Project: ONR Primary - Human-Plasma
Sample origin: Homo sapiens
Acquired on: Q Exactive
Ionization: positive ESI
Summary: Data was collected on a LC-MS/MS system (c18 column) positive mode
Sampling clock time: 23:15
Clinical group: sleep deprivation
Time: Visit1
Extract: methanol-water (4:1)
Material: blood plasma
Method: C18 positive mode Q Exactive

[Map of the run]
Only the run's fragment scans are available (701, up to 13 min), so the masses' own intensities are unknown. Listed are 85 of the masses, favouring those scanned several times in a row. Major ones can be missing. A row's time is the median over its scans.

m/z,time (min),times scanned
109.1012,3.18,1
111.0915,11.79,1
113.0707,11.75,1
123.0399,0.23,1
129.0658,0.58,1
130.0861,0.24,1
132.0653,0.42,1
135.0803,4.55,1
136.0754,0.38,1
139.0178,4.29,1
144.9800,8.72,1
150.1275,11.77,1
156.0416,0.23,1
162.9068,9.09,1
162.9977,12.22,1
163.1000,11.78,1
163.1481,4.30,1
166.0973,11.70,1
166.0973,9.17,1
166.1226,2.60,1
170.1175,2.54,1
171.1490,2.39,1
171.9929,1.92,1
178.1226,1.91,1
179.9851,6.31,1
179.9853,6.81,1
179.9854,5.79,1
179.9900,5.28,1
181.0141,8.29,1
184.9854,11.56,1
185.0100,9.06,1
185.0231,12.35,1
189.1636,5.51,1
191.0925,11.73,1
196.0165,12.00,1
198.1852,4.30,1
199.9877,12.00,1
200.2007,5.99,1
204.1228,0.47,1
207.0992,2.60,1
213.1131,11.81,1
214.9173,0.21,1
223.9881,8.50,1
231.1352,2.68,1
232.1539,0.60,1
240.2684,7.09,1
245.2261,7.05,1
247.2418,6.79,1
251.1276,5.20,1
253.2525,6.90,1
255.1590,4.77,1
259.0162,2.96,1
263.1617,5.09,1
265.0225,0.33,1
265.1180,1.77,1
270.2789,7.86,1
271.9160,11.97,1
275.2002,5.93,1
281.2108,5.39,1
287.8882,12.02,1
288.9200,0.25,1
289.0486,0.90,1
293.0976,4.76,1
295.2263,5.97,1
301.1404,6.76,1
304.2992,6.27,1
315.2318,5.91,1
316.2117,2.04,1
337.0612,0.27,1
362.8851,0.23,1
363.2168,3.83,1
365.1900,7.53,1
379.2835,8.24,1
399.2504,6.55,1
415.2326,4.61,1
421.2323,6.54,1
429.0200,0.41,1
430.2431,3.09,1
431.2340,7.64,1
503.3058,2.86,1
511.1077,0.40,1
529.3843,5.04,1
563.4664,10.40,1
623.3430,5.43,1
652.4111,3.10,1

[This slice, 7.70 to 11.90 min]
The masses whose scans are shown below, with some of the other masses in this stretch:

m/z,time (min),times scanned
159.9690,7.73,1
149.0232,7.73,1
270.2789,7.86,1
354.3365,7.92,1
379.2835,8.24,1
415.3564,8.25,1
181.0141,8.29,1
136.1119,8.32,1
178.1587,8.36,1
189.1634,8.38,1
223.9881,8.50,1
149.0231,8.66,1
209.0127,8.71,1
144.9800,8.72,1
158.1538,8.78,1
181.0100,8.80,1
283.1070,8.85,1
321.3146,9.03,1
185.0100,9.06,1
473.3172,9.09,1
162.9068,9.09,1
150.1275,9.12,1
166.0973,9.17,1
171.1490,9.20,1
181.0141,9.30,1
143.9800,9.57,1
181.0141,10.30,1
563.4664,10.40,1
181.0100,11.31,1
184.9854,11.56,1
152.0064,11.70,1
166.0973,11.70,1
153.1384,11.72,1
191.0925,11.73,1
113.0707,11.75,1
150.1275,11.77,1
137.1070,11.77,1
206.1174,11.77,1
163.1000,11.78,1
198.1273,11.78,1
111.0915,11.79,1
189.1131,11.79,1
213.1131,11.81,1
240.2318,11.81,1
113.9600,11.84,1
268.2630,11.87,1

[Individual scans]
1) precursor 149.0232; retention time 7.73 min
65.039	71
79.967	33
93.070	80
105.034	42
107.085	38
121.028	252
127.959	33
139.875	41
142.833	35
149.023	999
The ion is C8H5O3+. (p = 1.00).
Assigned peaks: 65.039 C5H5+ | 105.034 C7H5O+ | 121.028 C7H5O2+ | 149.023 precursor

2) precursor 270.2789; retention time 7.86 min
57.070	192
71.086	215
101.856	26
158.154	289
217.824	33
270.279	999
Likely formula C17H35NO ([M+H]+, ion C17H36NO+). (p = 0.97).
Assigned peaks: 57.070 C4H9+ | 71.086 C5H11+ | 158.154 C9H20NO+ | 270.279 precursor
Structure candidates for C17H35NO [M+H]+, most likely first: N,N-bis(2-ethylhexyl)formamide, CCCCC(CC)CN(C=O)CC(CC)CCCC, p=28% | N,N-dioctylformamide, CCCCCCCCN(C=O)CCCCCCCC, p=6% | N-octylnonanamide, CCCCCCCCNC(=O)CCCCCCCC, p=4% | none of these, p=62%

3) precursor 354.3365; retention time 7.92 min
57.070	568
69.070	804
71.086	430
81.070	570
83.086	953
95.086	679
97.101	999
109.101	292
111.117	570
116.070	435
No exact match. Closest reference: FA 22:1 amide ([M+H]+ 338.3417), shifted by +15.9949 (+O). Formula C22H43NO2, [M+H]+. Suggests an extra oxygen (hydroxylated or oxidized form). The formula is firmer than the structure.
Assigned peaks: 57.070 C4H9+ | 69.070 C5H9+ | 71.086 C5H11+ | 81.070 C6H9+ | 83.086 C6H11+ | 95.086 C7H11+ | 97.101 C7H13+ | 109.101 C8H13+ | 111.117 C8H15+ | 116.070 C5H10NO2+

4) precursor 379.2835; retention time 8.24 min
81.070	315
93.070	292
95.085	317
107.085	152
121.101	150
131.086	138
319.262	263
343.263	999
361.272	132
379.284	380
The ion is C23H39O4+. (p = 1.00).
Assigned peaks: 81.070 C6H9+ | 93.070 C7H9+ | 95.085 C7H11+ | 107.085 C8H11+ | 121.101 C9H13+ | 131.086 C10H11+ | 319.262 C21H35O2+ | 343.263 C23H35O2+ | 379.284 precursor

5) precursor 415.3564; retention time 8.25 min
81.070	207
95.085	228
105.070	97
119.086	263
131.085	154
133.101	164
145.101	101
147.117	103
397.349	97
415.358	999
The ion is C28H47O2+. (p = 0.95).
Assigned peaks: 81.070 C6H9+ | 95.085 C7H11+ | 105.070 C8H9+ | 119.086 C9H11+ | 131.085 C10H11+ | 133.101 C10H13+ | 145.101 C11H13+ | 147.117 C11H15+ | 415.358 precursor

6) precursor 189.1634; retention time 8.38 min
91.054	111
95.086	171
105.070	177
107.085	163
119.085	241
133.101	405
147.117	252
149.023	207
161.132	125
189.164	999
The ion is C14H21+. (p = 1.00).
Assigned peaks: 91.054 C7H7+ | 95.086 C7H11+ | 105.070 C8H9+ | 107.085 C8H11+ | 119.085 C9H11+ | 133.101 C10H13+ | 147.117 C11H15+ | 161.132 C12H17+ | 189.164 precursor
Structure candidates for C14H22O [M+H-H2O]+, most likely first: C=C(C)C1CCC2(C)CCC(O)C=C2C1, p=7% | CC1(O)CCC2C=CCC3C(C21)C3(C)C (in silico), p=3% | CC1=CC2(C=CC(C)O2)C(C(C)C)CC1, p=3% | none of these, p=87%

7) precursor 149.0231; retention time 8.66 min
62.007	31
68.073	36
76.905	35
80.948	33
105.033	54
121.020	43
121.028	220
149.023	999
The ion is C8H5O3+. (p = 0.98).
Assigned peaks: 105.033 C7H5O+ | 121.028 C7H5O2+ | 149.023 precursor

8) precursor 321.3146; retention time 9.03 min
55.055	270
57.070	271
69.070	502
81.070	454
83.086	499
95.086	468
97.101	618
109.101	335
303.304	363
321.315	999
The ion is C22H41O+. (p = 1.00). Likely class: Fatty Acyls.
Assigned peaks: 55.055 C4H7+ | 57.070 C4H9+ | 69.070 C5H9+ | 81.070 C6H9+ | 83.086 C6H11+ | 95.086 C7H11+ | 97.101 C7H13+ | 109.101 C8H13+ | 303.304 C22H39+ | 321.315 precursor

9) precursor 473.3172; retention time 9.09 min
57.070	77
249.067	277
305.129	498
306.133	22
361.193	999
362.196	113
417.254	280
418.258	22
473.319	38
Likely formula C29H45O3P ([M+H]+, ion C29H46O3P+). (p = 0.94). Likely class: Benzene and substituted derivatives.
Assigned peaks: 57.070 C4H9+ | 249.067 C13H14O3P+ | 305.129 C17H22O3P+ | 361.193 C21H30O3P+ | 473.319 precursor
Structure candidates for C29H45O3P [M+H]+, most likely first: CC(C)(C)c1ccc(OP(C)(=O)Oc2ccc(C(C)(C)C)cc2C(C)(C)C)c(C(C)(C)C)c1, p=25% | bis(2,4-ditert-butylphenyl) methyl phosphite, COP(Oc1ccc(C(C)(C)C)cc1C(C)(C)C)Oc1ccc(C(C)(C)C)cc1C(C)(C)C, p=14% | Cc1cc(C(C)(C)C)c(OP(O)Oc2ccc(C(C)(C)C)cc2C(C)(C)C)c(C(C)(C)C)c1, p=11% | none of these, p=50%

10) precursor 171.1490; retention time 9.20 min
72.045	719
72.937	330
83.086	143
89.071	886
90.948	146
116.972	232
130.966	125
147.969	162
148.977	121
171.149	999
Likely formula C9H18N2O ([M+H]+, ion C9H19N2O+). (p = 0.98).
Assigned peaks: 72.045 C3H6NO+ | 83.086 C6H11+ | 89.071 C3H9N2O+ | 171.149 precursor
Structure candidates for C9H18N2O [M+H]+, most likely first: 3-Cyclohexyl-1,1-dimethylurea, CN(C)C(=O)NC1CCCCC1, p=42% | none of these, p=58%

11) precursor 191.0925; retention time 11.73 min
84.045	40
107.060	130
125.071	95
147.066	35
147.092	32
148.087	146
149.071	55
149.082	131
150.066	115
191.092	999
The ion is C9H11N4O+. (p = 1.00).
Assigned peaks: 84.045 C4H6NO+ | 107.060 C6H7N2+ | 125.071 C6H9N2O+ | 147.066 C7H7N4+ | 148.087 C8H10N3+ | 149.071 C8H9N2O+ | 149.082 C7H9N4+ | 150.066 C7H8N3O+ | 191.092 precursor

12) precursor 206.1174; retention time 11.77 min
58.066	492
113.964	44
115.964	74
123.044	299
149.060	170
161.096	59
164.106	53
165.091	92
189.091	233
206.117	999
The ion is C12H16NO2+. (p = 0.99).
Assigned peaks: 58.066 C3H8N+ | 123.044 C7H7O2+ | 149.060 C9H9O2+ | 161.096 C11H13O+ | 164.106 C10H14NO+ | 165.091 C10H13O2+ | 189.091 C12H13O2+ | 206.117 precursor

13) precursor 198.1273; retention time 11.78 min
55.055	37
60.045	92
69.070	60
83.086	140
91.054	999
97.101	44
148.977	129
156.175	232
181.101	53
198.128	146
The ion is C14H16N+. (p = 1.00). Likely class: Benzene and substituted derivatives.
Assigned peaks: 69.070 C5H9+ | 83.086 C6H11+ | 91.054 C7H7+ | 181.101 C14H13+ | 198.128 precursor

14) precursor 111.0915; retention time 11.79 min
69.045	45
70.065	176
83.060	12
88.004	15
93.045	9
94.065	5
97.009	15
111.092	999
The ion is C6H11N2+. (p = 1.00).
Assigned peaks: 69.045 C3H5N2+ | 70.065 C4H8N+ | 83.060 C4H7N2+ | 111.092 precursor

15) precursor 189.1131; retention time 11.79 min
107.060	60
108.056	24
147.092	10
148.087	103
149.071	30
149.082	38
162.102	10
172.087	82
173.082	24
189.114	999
The ion is C10H13N4+. (p = 1.00).
Assigned peaks: 107.060 C6H7N2+ | 108.056 C5H6N3+ | 147.092 C9H11N2+ | 148.087 C8H10N3+ | 149.082 C7H9N4+ | 162.102 C9H12N3+ | 172.087 C10H10N3+ | 173.082 C9H9N4+ | 189.114 precursor

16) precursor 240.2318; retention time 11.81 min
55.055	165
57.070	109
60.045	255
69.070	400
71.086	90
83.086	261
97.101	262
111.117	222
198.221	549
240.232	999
The ion is C15H30NO+. (p = 1.00).
Assigned peaks: 55.055 C4H7+ | 57.070 C4H9+ | 60.045 C2H6NO+ | 69.070 C5H9+ | 71.086 C5H11+ | 83.086 C6H11+ | 97.101 C7H13+ | 111.117 C8H15+ | 198.221 C13H28N+ | 240.232 precursor

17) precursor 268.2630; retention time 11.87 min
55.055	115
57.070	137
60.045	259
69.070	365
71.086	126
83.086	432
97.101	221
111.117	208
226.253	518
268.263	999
The ion is C17H34NO+. (p = 1.00).
Assigned peaks: 55.055 C4H7+ | 57.070 C4H9+ | 60.045 C2H6NO+ | 69.070 C5H9+ | 71.086 C5H11+ | 83.086 C6H11+ | 97.101 C7H13+ | 111.117 C8H15+ | 226.253 C15H32N+ | 268.263 precursor

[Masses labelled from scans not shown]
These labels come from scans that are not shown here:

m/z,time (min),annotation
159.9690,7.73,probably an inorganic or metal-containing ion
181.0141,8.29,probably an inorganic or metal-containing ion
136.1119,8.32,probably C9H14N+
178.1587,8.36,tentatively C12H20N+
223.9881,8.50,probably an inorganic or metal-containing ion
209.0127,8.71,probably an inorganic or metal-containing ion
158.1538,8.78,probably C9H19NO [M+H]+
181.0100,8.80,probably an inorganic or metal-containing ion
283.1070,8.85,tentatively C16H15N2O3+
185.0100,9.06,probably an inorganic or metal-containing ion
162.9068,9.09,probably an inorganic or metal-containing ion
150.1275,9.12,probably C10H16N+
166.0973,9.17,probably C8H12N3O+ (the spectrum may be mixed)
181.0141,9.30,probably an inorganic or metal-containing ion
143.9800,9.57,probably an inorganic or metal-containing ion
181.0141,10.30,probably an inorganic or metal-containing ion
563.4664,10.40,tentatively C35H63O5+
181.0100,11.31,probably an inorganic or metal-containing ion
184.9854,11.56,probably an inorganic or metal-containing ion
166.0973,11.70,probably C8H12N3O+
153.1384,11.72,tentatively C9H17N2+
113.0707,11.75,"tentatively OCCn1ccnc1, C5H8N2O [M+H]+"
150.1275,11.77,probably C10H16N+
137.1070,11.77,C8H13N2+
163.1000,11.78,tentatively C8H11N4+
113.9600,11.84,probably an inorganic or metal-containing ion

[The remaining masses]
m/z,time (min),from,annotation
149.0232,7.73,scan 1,C8H5O3+
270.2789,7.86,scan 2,probably C17H35NO [M+H]+
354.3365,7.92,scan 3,probably C22H43NO2 [M+H]+
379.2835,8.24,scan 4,C23H39O4+
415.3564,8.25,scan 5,C28H47O2+
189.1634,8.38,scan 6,C14H21+
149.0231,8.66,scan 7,C8H5O3+
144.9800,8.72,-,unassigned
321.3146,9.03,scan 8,C22H41O+
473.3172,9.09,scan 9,probably C29H45O3P [M+H]+
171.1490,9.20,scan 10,probably C9H18N2O [M+H]+
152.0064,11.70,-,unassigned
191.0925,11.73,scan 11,C9H11N4O+
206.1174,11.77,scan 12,C12H16NO2+
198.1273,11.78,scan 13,C14H16N+
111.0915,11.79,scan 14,C6H11N2+
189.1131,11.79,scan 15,C10H13N4+
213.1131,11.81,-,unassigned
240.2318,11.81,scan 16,C15H30NO+
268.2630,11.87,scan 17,C17H34NO+